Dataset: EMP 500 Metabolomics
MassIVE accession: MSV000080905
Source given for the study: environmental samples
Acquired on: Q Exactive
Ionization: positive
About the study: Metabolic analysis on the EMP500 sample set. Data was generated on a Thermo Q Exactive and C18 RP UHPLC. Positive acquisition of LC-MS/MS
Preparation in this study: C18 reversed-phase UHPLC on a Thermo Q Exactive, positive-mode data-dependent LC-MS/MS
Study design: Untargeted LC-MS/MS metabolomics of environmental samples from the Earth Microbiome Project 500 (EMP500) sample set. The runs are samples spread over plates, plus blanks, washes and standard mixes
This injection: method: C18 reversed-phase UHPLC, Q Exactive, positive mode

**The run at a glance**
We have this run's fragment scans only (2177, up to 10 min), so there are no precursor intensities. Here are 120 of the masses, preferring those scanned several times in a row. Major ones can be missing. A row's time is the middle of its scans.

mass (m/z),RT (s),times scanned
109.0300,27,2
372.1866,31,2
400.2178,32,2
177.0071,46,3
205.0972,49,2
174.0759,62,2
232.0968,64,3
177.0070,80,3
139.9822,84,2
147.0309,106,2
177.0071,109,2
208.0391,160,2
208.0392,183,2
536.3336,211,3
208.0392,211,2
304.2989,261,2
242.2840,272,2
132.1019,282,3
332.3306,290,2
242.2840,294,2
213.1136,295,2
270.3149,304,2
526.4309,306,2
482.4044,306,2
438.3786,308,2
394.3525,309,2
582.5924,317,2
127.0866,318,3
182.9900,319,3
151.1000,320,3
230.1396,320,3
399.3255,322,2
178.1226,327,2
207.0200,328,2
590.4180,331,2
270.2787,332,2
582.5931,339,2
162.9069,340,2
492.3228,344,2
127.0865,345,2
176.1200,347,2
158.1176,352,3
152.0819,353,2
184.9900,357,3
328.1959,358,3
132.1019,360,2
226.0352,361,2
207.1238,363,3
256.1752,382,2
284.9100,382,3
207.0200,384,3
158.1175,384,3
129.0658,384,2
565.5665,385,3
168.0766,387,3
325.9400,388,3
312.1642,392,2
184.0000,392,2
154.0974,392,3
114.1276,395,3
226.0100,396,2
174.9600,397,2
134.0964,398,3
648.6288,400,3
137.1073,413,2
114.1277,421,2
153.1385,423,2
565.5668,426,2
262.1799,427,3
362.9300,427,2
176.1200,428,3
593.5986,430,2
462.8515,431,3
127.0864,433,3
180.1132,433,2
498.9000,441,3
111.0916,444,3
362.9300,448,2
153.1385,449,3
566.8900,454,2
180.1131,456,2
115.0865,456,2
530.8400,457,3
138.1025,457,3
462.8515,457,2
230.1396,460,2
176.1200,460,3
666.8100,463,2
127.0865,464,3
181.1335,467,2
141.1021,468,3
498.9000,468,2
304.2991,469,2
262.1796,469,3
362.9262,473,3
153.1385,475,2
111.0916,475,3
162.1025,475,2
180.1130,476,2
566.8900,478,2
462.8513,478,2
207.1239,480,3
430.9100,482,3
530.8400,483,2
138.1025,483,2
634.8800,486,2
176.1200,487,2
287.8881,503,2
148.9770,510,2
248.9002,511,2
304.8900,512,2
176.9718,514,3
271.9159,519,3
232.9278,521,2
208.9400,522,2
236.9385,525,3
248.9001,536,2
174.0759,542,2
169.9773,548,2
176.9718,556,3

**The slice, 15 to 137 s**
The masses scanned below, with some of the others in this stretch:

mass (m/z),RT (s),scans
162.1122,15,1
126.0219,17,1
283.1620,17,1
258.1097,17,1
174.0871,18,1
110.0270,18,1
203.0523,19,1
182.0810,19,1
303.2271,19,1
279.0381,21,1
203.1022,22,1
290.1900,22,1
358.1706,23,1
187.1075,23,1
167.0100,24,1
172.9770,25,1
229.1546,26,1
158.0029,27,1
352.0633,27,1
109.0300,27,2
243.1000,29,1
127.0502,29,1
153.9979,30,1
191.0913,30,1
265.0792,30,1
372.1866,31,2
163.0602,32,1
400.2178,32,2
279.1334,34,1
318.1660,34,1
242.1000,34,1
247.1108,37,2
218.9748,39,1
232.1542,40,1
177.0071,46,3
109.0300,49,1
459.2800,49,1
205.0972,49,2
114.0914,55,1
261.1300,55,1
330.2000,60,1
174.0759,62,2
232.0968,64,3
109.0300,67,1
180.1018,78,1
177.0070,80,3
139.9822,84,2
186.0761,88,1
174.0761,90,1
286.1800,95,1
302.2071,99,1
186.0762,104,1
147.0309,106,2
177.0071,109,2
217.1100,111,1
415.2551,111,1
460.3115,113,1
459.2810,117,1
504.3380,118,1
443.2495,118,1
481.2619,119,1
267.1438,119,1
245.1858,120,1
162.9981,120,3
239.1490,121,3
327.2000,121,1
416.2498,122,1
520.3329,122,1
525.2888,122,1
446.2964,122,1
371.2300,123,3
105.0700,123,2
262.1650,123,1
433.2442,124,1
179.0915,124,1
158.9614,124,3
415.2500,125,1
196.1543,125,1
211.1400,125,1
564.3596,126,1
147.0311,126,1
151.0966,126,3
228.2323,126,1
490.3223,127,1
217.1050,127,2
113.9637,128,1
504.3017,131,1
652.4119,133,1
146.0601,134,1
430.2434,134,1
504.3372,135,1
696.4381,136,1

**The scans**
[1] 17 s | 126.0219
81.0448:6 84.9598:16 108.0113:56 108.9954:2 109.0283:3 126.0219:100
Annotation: Taurine, NCCS(=O)(=O)O; C2H7NO3S, [M+H]+. No standard was run. (p = 0.92). Likely class: Organic sulfonic acids and derivatives.
Fragment ions:
- 108.0113 C2H6NO2S+ (H2O lost)
- 108.9954 C2H5O3S+ (NH3 lost)
- 126.0219 C2H8NO3S+ (precursor)
Ranked candidates for C2H7NO3S [M+H]+:
- Taurine, NCCS(=O)(=O)O: 0.92
- something else: 0.08

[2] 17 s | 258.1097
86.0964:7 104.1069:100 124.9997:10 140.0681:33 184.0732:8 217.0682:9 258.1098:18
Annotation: Ion formula C8H21NO6P+; adduct and structure open. (p = 1.00). Likely class: Glycerophospholipids.
Fragment ions:
- 86.0964 C5H12N+ (C3H9O6P lost)
- 104.1069 C5H14NO+ (C3H7O5P lost)
- 124.9997 C2H6O4P+ (C6H15NO2 lost)
- 184.0732 C5H15NO4P+ (C3H6O2 lost)
- 258.1098 C8H21NO6P+ (precursor)

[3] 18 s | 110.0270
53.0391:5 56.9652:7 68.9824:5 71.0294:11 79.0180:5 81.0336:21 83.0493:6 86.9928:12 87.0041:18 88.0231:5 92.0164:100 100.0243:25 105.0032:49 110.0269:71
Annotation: Ion C2H8NO2S+, likely [M+H]+ of C2H7NO2S; structure open.

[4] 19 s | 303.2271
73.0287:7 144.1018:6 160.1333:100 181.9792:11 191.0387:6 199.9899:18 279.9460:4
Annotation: Tentative composition C15H31N2O4+. (p = 0.55). Likely class: Carboxylic acids and derivatives.
Fragment ions:
- 73.0287 C3H5O2+
- 144.1018 C7H14NO2+ (C8H17NO2 lost)
- 160.1333 C8H18NO2+ (C7H13NO2 lost)

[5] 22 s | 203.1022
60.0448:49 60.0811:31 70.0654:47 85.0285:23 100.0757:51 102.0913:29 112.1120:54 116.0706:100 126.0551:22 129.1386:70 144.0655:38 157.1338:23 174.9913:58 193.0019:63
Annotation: Ion C8H15N2O4+, likely [M+H]+ of C8H14N2O4; structure open. (p = 0.82).
Fragment ions:
- 60.0448 C2H6NO+ (C6H9NO3 lost)
- 60.0811 C3H10N+ (C5H5NO4 lost)
- 70.0654 C4H8N+ (C4H7NO4 lost)
- 85.0285 C4H5O2+ (C4H10N2O2 lost)
- 100.0757 C5H10NO+ (C3H5NO3 lost)
- 102.0913 C5H12NO+ (C3H3NO3 lost)
- 112.1120 C7H14N+ (CHNO4 lost)
- 116.0706 C5H10NO2+ (C3H5NO2 lost)
- 126.0551 C6H8NO2+ (C2H7NO2 lost)
- 144.0655 C6H10NO3+ (C2H5NO lost)
Ranked candidates for C8H14N2O4 [M+H]+:
- Ser-Pro, NC(CO)C(=O)N1CCCC1C(=O)O: 0.18
- something else: 0.82

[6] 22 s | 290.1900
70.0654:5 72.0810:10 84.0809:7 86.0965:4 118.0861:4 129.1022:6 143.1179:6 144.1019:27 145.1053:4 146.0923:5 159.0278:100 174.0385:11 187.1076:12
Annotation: Tentative composition C12H25N4O4+. The selected precursor is its M+1 isotope peak. (p = 0.59)

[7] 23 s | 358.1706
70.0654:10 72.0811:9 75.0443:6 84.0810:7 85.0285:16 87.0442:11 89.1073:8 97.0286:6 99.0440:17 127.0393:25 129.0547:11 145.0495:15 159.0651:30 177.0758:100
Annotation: Ion C13H28NO10+, likely [M+NH4]+ of C13H24O10; structure open. (p = 0.99).
Fragment ions:
- 75.0443 C3H7O2+
- 85.0285 C4H5O2+
- 87.0442 C4H7O2+
- 97.0286 C5H5O2+
- 99.0440 C5H7O2+
- 127.0393 C6H7O3+
- 129.0547 C6H9O3+
- 145.0495 C6H9O4+
- 159.0651 C7H11O4+
- 177.0758 C7H13O5+ (C6H15NO5 lost)

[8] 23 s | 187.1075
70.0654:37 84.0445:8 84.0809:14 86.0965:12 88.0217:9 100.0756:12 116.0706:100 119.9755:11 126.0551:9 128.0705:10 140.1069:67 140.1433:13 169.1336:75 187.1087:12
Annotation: Ion C8H15N2O3+, likely [M+H]+ of C8H14N2O3; structure open. (p = 0.94). Likely class: Carboxylic acids and derivatives.
Fragment ions:
- 70.0654 C4H8N+ (C4H7NO3 lost)
- 84.0445 C4H6NO+ (C4H9NO2 lost)
- 84.0809 C5H10N+ (C3H5NO3 lost)
- 86.0965 C5H12N+ (C3H3NO3 lost)
- 100.0756 C5H10NO+ (C3H5NO2 lost)
- 116.0706 C5H10NO2+ (C3H5NO lost)
- 126.0551 C6H8NO2+ (C2H7NO lost)
- 128.0705 C6H10NO2+ (C2H5NO lost)
- 187.1087 C8H15N2O3+ (precursor)
Ranked candidates for C8H14N2O3 [M+H]+:
- Alanyl-proline, CC(N)C(=O)N1CCCC1C(=O)O: 0.34
- something else: 0.66

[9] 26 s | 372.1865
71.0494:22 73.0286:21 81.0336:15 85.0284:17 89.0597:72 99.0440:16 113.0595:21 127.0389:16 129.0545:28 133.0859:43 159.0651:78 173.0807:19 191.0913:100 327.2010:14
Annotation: Ranked ion formulas (unconfirmed): C14H30NO10+, score 0.74. Under C14H30NO10+: fragments: 191.0913 C8H15O5+, 173.0807 C8H13O4+, 159.0651 C7H11O4+, 133.0859 C6H13O3+, 129.0545 C6H9O3+, 127.0389 C6H7O3+, 113.0595 C6H9O2+, 99.0440 C5H7O2+, 89.0597 C4H9O2+, 85.0284 C4H5O2+, 81.0336 C5H5O+, 73.0286 C3H5O2+, 71.0494 C4H7O+.

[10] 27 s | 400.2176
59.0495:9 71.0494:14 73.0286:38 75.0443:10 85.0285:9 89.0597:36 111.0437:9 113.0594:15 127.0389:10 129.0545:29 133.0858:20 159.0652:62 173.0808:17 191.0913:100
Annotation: Tentative composition C17H30N5O6+. This scan alone may not settle the call. (p = 0.66).
Fragment ions:
- 59.0495 C3H7O+
- 71.0494 C4H7O+
- 73.0286 C3H5O2+
- 75.0443 C3H7O2+
- 85.0285 C4H5O2+
- 89.0597 C4H9O2+
- 111.0437 C6H7O2+
- 113.0594 C6H9O2+
- 127.0389 C6H7O3+
- 129.0545 C6H9O3+
- 133.0858 C6H13O3+
- 159.0652 C7H11O4+
- 173.0808 C8H13O4+
- 191.0913 C8H15O5+

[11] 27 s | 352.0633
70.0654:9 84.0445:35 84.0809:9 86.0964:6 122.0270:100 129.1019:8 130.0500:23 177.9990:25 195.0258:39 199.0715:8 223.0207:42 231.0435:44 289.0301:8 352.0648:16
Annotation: Ion formula C11H18N3O6S2+; adduct and structure open. (p = 0.99). Likely class: Carboxylic acids and derivatives.
Fragment ions:
- 70.0654 C4H8N+
- 84.0445 C4H6NO+
- 84.0809 C5H10N+
- 86.0964 C5H12N+
- 122.0270 C3H8NO2S+
- 129.1019 C6H13N2O+
- 130.0500 C5H8NO3+
- 177.9990 C5H8NO2S2+ (C6H10N2O4 lost)
- 195.0258 C5H11N2O2S2+ (C6H7NO4 lost)
- 199.0715 C8H11N2O4+ (C3H7NO2S2 lost)
- 223.0207 C6H11N2O3S2+ (C5H7NO3 lost)
- 231.0435 C8H11N2O4S+ (C3H7NO2S lost)
- 289.0301 C10H13N2O4S2+ (CH5NO2 lost)
- 352.0648 C11H18N3O6S2+ (precursor)
Ranked candidates:
- NC(CCC(=O)NC(CSSCC(N)C(=O)O)C(=O)O)C(=O)O as [M+H-H2O]+: 0.19
- NC(CCC(=O)NC1CSSCC(C(=O)O)NC1=O)C(=O)O as [M+H]+: 0.08
- something else: 0.73

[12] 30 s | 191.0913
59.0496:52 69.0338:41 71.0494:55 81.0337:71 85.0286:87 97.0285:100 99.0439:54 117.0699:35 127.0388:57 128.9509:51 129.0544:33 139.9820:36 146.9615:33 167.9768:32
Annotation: Neutral losses: C5H8O4 to 59.0496. Fragments with one fitting formula: 129.0544 C6H9O3+, 99.0439 C5H7O2+, 85.0286 C4H5O2+, 71.0494 C4H7O+, 69.0338 C4H5O+, 59.0496 C3H7O+.

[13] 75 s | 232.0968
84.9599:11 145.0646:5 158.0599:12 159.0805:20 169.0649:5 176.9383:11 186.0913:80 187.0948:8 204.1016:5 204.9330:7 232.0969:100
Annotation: Ion formula C13H14NO3+; adduct and structure open. (p = 0.99).
Fragment ions:
- 145.0646 C10H9O+ (C3H5NO2 lost)
- 158.0599 C10H8NO+ (C3H6O2 lost)
- 159.0805 C11H11O+ (C2H3NO2 lost)
- 169.0649 C12H9O+ (CH5NO2 lost)
- 186.0913 C12H12NO+ (CH2O2 lost)
- 204.1016 C12H14NO2+ (CO lost)
- 232.0969 C13H14NO3+ (precursor)

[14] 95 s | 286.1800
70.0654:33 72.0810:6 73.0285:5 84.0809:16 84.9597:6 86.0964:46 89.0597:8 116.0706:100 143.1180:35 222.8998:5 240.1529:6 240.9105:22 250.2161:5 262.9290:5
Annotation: Fragments with one fitting formula: 116.0706 C5H10NO2+, 89.0597 C4H9O2+, 86.0964 C5H12N+, 84.0809 C5H10N+, 72.0810 C4H10N+, 70.0654 C4H8N+. Commonly read as 86.0964 (leucine or isoleucine immonium), 84.0809 (lysine or pipecolate immonium), 70.0654 (proline immonium), though other structures fit.

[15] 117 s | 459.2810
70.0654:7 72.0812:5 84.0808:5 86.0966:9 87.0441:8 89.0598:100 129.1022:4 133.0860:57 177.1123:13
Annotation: [M+H]+ of C20H42O11; best candidate, uncertain: decaethylene glycol, OCCOCCOCCOCCOCCOCCOCCOCCOCCOCCO. (p = 0.65). Likely class: Organooxygen compounds.
Fragment ions:
- 87.0441 C4H7O2+
- 89.0598 C4H9O2+
- 133.0860 C6H13O3+
- 177.1123 C8H17O4+
Ranked candidates for C20H42O11 [M+H]+:
- decaethylene glycol, OCCOCCOCCOCCOCCOCCOCCOCCOCCOCCO: 0.65
- something else: 0.35

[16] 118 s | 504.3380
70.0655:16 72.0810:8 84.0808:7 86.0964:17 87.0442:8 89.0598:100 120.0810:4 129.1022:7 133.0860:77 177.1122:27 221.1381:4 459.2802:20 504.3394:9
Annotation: [M+NH4]+ of C22H46O11; best candidate, uncertain: CCOCCOCCOCCOCCOCCOCCOCCOCCOCCOCCO. (p = 0.62). Likely class: Organooxygen compounds.
Fragment ions:
- 87.0442 C4H7O2+
- 89.0598 C4H9O2+
- 133.0860 C6H13O3+
- 177.1122 C8H17O4+
- 221.1381 C10H21O5+
- 459.2802 C20H43O11+ (C2H7N lost)
- 504.3394 C22H50NO11+ (precursor)
Ranked candidates for C22H46O11 [M+NH4]+:
- CCOCCOCCOCCOCCOCCOCCOCCOCCOCCOCCO: 0.62
- OCCOCCOCCOCCOCCCCOCCOCCOCCOCCOCCO: 0.03
- something else: 0.35

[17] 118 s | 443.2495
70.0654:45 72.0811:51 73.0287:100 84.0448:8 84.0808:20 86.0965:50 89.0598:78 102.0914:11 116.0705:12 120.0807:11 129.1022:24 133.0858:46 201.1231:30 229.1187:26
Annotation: Fragments with one fitting formula: 133.0858 C6H13O3+, 129.1022 C6H13N2O+, 120.0807 C8H10N+, 116.0705 C5H10NO2+, 102.0914 C5H12NO+, 89.0598 C4H9O2+, 86.0965 C5H12N+, 84.0808 C5H10N+, 84.0448 C4H6NO+, 73.0287 C3H5O2+, 72.0811 C4H10N+, 70.0654 C4H8N+. Commonly read as 133.0858 (polyethylene glycol unit), 89.0598 (polyethylene glycol unit), 86.0965 (leucine or isoleucine immonium), though other structures fit. Ranked ion formulas (unconfirmed): C20H35N4O7+, score 0.35.

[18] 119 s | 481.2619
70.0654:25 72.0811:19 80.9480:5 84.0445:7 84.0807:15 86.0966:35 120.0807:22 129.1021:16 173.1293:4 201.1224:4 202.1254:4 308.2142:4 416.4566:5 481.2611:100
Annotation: Appears at about the same time as scan 15, and the two masses fit one molecule, C20H42O11, as [M+H]+ there and [M+Na]+ here. From this scan alone: Tentative composition C21H38N4NaO7+. This ion alone may not settle the call. (p = 0.62).
Fragment ions:
- 70.0654 C4H8N+
- 72.0811 C4H10N+
- 84.0445 C4H6NO+
- 84.0807 C5H10N+
- 86.0966 C5H12N+
- 120.0807 C8H10N+
- 129.1021 C6H13N2O+
- 201.1224 C9H17N2O3+
- 481.2611 C21H38N4NaO7+ (precursor)

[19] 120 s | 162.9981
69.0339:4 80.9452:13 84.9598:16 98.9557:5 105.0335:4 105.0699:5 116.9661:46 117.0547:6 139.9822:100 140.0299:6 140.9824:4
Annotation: Likely inorganic or metal-containing ion. This scan alone may not settle the call. (p = 0.78)

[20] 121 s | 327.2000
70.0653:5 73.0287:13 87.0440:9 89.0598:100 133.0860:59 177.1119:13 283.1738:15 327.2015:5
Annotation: [M+H]+ of C14H30O8, probably heptaethylene glycol, OCCOCCOCCOCCOCCOCCOCCO. (p = 0.74).
Fragment ions:
- 73.0287 C3H5O2+
- 87.0440 C4H7O2+
- 89.0598 C4H9O2+ from *CCOCCO
- 133.0860 C6H13O3+ from *CCOCCOCCO
- 177.1119 C8H17O4+ from *CCOCCOCCOCCO
- 327.2015 C14H31O8+ (precursor)
Ranked candidates for C14H30O8 [M+H]+:
- heptaethylene glycol, OCCOCCOCCOCCOCCOCCOCCO: 0.74
- something else: 0.26

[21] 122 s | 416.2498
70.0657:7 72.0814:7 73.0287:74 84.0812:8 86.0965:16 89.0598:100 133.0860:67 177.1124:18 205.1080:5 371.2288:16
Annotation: Ion C17H38NO10+, likely [M+NH4]+ of C17H34O10; structure open. (p = 0.88). Likely class: Carboxylic acids and derivatives.
Fragment ions:
- 73.0287 C3H5O2+
- 89.0598 C4H9O2+
- 133.0860 C6H13O3+
- 177.1124 C8H17O4+
- 205.1080 C9H17O5+
- 371.2288 C16H35O9+ (CH3NO lost)
Ranked candidates for C17H34O10 [M+NH4]+:
- O=COCCOCCOCCOCCOCCOCCOCCOCCO (in silico): 0.21
- something else: 0.79

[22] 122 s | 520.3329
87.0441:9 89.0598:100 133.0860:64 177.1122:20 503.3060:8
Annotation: undecaethylene glycol, C22H46O12, [M+NH4]+, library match (level 2). SMILES OCCOCCOCCOCCOCCOCCOCCOCCOCCOCCOCCO A positional isomer or stereoisomer could give the same spectrum. Class: Organic oxygen compounds > Organooxygen compounds.
Fragment ions:
- 87.0441 C4H7O2+
- 89.0598 C4H9O2+ from *CCOCCO
- 133.0860 C6H13O3+ from *CCOCCOCCO
- 177.1122 C8H17O4+ from *CCOCCOCCOCCO
- 503.3060 C22H47O12+ (NH3 lost)

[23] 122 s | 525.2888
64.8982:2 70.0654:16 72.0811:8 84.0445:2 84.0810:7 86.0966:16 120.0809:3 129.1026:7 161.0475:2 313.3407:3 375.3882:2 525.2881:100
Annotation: Appears at about the same time as scan 22, and the two masses fit one molecule, C22H46O12, as [M+NH4]+ there and [M+Na]+ here. Without that clue: Fragments with one fitting formula: 129.1026 C6H13N2O+, 120.0809 C8H10N+, 86.0966 C5H12N+, 84.0810 C5H10N+, 84.0445 C4H6NO+, 72.0811 C4H10N+, 70.0654 C4H8N+. Commonly read as 120.0809 (phenylalanine immonium), 86.0966 (leucine or isoleucine immonium), 84.0810 (lysine or pipecolate immonium), though other structures fit. Ranked ion formulas (unconfirmed): C29H41N4O3S+, score 0.11.

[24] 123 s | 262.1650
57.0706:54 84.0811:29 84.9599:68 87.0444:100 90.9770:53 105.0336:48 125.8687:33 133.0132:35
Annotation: Tentative composition C12H24NO5+. This scan alone may not settle the call. (p = 0.84).
Fragment ions:
- 57.0706 C4H9+
- 87.0444 C4H7O2+ (C8H17NO3 lost)
- 105.0336 C7H5O+
- 133.0132 C4H5O5+ (C8H19N lost)

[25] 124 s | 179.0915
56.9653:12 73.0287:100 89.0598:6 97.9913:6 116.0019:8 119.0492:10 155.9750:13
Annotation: Tentative composition C7H15O5+. (p = 0.63).
Fragment ions:
- 73.0287 C3H5O2+ (C4H10O3 lost)
- 89.0598 C4H9O2+ (C3H6O3 lost)
Ranked candidates for C7H14O5 [M+H]+:
- 2-[2-(2-hydroxyethoxy)ethoxy]ethyl formate, O=COCCOCCOCCO: 0.40
- something else: 0.60

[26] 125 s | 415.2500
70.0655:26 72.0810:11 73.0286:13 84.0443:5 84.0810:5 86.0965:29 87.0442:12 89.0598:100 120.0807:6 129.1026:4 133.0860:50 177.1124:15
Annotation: Fragments with one fitting formula: 133.0860 C6H13O3+, 120.0807 C8H10N+, 89.0598 C4H9O2+, 87.0442 C4H7O2+, 86.0965 C5H12N+, 84.0810 C5H10N+, 73.0286 C3H5O2+, 72.0810 C4H10N+, 70.0655 C4H8N+. Commonly read as 133.0860 (polyethylene glycol unit), 89.0598 (polyethylene glycol unit), 86.0965 (leucine or isoleucine immonium), though other structures fit.

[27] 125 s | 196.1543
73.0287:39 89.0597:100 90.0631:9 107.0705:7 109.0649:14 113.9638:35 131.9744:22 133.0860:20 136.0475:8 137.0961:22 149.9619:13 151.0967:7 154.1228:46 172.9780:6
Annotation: Ion C8H22NO4+, likely [M+NH4]+ of C8H18O4; structure open. (p = 0.70).
Fragment ions:
- 73.0287 C3H5O2+
- 89.0597 C4H9O2+
- 107.0705 C4H11O3+ (C4H11NO lost)
- 133.0860 C6H13O3+
- 151.0967 C6H15O4+ (C2H7N lost)

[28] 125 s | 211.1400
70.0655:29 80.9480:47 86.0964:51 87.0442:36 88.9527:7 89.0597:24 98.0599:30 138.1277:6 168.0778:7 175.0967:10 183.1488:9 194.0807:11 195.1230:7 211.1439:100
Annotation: Fragments with one fitting formula: 138.1277 C9H16N+, 89.0597 C4H9O2+, 87.0442 C4H7O2+, 86.0964 C5H12N+. Commonly read as 89.0597 (polyethylene glycol unit), 86.0964 (leucine or isoleucine immonium), though other structures fit.

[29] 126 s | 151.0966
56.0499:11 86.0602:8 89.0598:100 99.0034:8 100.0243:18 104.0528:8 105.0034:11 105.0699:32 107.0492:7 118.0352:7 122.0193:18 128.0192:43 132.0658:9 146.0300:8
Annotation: Ion C6H15O4+, likely [M+H]+ of C6H14O4; structure open. Much of the strong signal is not assigned to this ion.

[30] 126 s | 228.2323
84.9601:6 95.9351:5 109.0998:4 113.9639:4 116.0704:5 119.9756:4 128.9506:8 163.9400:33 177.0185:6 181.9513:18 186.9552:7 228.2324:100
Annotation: Likely inorganic or metal-containing ion. (p = 0.80)

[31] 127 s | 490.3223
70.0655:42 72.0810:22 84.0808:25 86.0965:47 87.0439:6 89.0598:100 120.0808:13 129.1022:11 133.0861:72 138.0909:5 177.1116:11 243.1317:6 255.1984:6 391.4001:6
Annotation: Tentative composition C21H48NO11+. (p = 0.50).
Fragment ions:
- 87.0439 C4H7O2+
- 89.0598 C4H9O2+
- 133.0861 C6H13O3+
- 177.1116 C8H17O4+

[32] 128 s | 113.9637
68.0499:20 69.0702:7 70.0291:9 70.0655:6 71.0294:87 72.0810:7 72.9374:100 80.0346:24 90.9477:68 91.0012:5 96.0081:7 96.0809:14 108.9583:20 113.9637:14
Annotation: Reads as iron adduct ion (FeC2H4NO+). This scan alone may not settle the call. (p = 0.95)

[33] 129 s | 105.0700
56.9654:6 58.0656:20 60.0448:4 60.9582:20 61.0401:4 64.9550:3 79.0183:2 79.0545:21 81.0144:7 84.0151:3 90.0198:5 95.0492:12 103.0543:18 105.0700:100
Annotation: Tentative composition C8H9+.

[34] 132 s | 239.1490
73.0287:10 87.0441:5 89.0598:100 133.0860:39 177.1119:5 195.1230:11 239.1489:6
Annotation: [M+H]+ of C10H22O6, probably pentaethylene glycol, OCCOCCOCCOCCOCCO. (p = 0.88). Likely class: Organooxygen compounds.
Fragment ions:
- 73.0287 C3H5O2+
- 87.0441 C4H7O2+
- 89.0598 C4H9O2+ from *CCOCCO
- 133.0860 C6H13O3+ from *CCOCCOCCO
- 177.1119 C8H17O4+ from *CCOCCOCCOCCO
- 195.1230 C8H19O5+ (C2H4O lost)
- 239.1489 C10H23O6+ (precursor)
Ranked candidates for C10H22O6 [M+H]+:
- pentaethylene glycol, OCCOCCOCCOCCOCCO: 0.88
- something else: 0.12

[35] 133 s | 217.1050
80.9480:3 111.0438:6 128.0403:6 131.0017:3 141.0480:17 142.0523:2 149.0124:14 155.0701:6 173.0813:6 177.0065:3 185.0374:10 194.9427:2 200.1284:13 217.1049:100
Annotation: Tentative composition C9H14N4NaO+. This scan alone may not settle the call.

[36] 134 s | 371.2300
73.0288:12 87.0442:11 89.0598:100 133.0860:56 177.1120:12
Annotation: Likely Octaethylene glycol, OCCOCCOCCOCCOCCOCCOCCOCCO or a close isomer (C16H34O9, [M+H]+). (p = 0.77).
Fragment ions:
- 73.0288 C3H5O2+
- 87.0442 C4H7O2+
- 89.0598 C4H9O2+
- 133.0860 C6H13O3+
- 177.1120 C8H17O4+ (C8H18O5 lost)
Ranked candidates for C16H34O9 [M+H]+:
- Octaethylene glycol, OCCOCCOCCOCCOCCOCCOCCOCCO: 0.46
- something else: 0.54

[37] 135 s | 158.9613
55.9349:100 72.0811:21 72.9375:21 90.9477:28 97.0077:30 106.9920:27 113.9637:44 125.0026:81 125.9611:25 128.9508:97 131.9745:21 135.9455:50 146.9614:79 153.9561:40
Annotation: Likely salt cluster ion. (p = 0.80)

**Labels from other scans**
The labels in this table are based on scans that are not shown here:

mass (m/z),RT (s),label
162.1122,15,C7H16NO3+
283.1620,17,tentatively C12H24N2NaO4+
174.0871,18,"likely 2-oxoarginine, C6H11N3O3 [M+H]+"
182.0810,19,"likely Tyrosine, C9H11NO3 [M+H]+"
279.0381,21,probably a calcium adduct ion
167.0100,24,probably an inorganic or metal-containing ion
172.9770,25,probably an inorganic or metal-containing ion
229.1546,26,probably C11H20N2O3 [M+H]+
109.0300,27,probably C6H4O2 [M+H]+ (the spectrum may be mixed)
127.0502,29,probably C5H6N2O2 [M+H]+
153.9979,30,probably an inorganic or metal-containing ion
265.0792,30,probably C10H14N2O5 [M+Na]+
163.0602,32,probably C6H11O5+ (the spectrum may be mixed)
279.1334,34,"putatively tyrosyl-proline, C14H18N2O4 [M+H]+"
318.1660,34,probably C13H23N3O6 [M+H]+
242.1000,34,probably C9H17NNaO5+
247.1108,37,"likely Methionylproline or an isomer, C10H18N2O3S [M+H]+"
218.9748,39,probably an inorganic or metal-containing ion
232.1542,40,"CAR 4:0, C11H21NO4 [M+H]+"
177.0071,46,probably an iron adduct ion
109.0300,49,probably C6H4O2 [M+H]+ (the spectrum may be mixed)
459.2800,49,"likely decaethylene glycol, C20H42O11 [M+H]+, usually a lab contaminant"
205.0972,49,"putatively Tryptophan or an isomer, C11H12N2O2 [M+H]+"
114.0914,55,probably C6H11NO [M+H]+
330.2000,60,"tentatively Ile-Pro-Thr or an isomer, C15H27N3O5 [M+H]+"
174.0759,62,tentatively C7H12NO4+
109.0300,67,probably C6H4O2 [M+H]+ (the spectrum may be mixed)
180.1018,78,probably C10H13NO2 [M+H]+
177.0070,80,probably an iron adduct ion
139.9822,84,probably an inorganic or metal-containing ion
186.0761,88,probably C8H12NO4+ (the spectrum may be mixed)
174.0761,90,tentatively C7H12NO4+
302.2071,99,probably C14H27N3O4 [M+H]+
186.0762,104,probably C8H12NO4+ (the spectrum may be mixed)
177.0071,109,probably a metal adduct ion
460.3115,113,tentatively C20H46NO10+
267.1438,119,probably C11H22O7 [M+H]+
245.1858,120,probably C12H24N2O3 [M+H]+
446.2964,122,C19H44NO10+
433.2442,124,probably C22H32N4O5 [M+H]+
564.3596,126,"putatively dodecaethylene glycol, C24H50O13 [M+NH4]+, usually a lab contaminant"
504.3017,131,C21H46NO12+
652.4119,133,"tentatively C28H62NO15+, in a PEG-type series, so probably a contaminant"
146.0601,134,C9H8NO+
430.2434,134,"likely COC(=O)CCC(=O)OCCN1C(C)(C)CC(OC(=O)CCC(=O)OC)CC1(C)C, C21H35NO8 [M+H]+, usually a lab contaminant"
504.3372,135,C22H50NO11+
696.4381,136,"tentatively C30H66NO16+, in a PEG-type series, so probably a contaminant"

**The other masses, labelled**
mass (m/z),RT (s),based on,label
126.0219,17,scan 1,"Taurine, C2H7NO3S [M+H]+"
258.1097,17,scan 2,C8H21NO6P+
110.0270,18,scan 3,probably C2H7NO2S [M+H]+
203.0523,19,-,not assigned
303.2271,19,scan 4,tentatively C15H31N2O4+
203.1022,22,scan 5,probably C8H14N2O4 [M+H]+
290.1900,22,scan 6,perhaps an isotope peak of C12H25N4O4+
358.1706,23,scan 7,probably C13H24O10 [M+NH4]+
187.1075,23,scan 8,probably C8H14N2O3 [M+H]+
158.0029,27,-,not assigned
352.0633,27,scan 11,C11H18N3O6S2+
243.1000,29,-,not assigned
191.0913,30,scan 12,not assigned
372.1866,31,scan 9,not assigned
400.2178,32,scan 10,tentatively C17H30N5O6+
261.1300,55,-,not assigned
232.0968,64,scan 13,C13H14NO3+
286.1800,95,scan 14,not assigned
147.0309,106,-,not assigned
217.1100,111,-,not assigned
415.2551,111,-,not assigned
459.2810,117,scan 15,"tentatively decaethylene glycol, C20H42O11 [M+H]+, usually a lab contaminant"
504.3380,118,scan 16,"tentatively CCOCCOCCOCCOCCOCCOCCOCCOCCOCCOCCO, C22H46O11 [M+NH4]+, usually a lab contaminant"
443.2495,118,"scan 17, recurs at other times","not assigned (perhaps background, or a peak's tail)"
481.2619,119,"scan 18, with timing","tentatively C21H38N4NaO7+, though it may just be [M+Na]+ of the molecule that gives 459.2810 (tentatively decaethylene glycol), usually a lab contaminant"
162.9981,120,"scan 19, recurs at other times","probably an inorganic or metal-containing ion (perhaps background, or a peak's tail)"
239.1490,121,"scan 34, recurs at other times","likely pentaethylene glycol, C10H22O6 [M+H]+, usually a lab contaminant (perhaps background, or a peak's tail)"
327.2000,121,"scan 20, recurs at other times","likely heptaethylene glycol, C14H30O8 [M+H]+, usually a lab contaminant (perhaps background, or a peak's tail)"
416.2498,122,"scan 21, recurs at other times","probably C17H34O10 [M+NH4]+ (perhaps background, or a peak's tail)"
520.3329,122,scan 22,"putatively undecaethylene glycol, C22H46O12 [M+NH4]+, usually a lab contaminant"
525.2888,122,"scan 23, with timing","probably [M+Na]+ of the molecule that gives 520.3329 (putatively undecaethylene glycol), usually a lab contaminant"
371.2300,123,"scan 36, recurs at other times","likely Octaethylene glycol or an isomer, C16H34O9 [M+H]+, usually a lab contaminant (perhaps background, or a peak's tail)"
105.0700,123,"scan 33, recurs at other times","tentatively C8H9+ (perhaps background, or a peak's tail)"
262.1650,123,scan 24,tentatively C12H24NO5+
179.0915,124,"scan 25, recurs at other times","tentatively C7H15O5+ (perhaps background, or a peak's tail)"
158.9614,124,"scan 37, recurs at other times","probably a salt cluster ion (perhaps background, or a peak's tail)"
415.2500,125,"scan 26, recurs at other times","not assigned (perhaps background, or a peak's tail)"
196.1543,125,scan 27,probably C8H18O4 [M+NH4]+
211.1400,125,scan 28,not assigned
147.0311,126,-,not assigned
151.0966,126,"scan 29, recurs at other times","probably C6H14O4 [M+H]+ (the spectrum may be mixed) (perhaps background, or a peak's tail)"
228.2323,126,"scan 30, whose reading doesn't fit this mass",not assigned
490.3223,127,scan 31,tentatively C21H48NO11+
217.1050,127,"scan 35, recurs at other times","tentatively C9H14N4NaO+ (perhaps background, or a peak's tail)"
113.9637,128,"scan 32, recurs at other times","probably an iron adduct ion (perhaps background, or a peak's tail)"

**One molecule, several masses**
- At 122 s, 2 masses probably come from one molecule, putatively undecaethylene glycol (C22H46O12), usually a lab contaminant: 520.3329 [M+NH4]+ and 525.2888 [M+Na]+.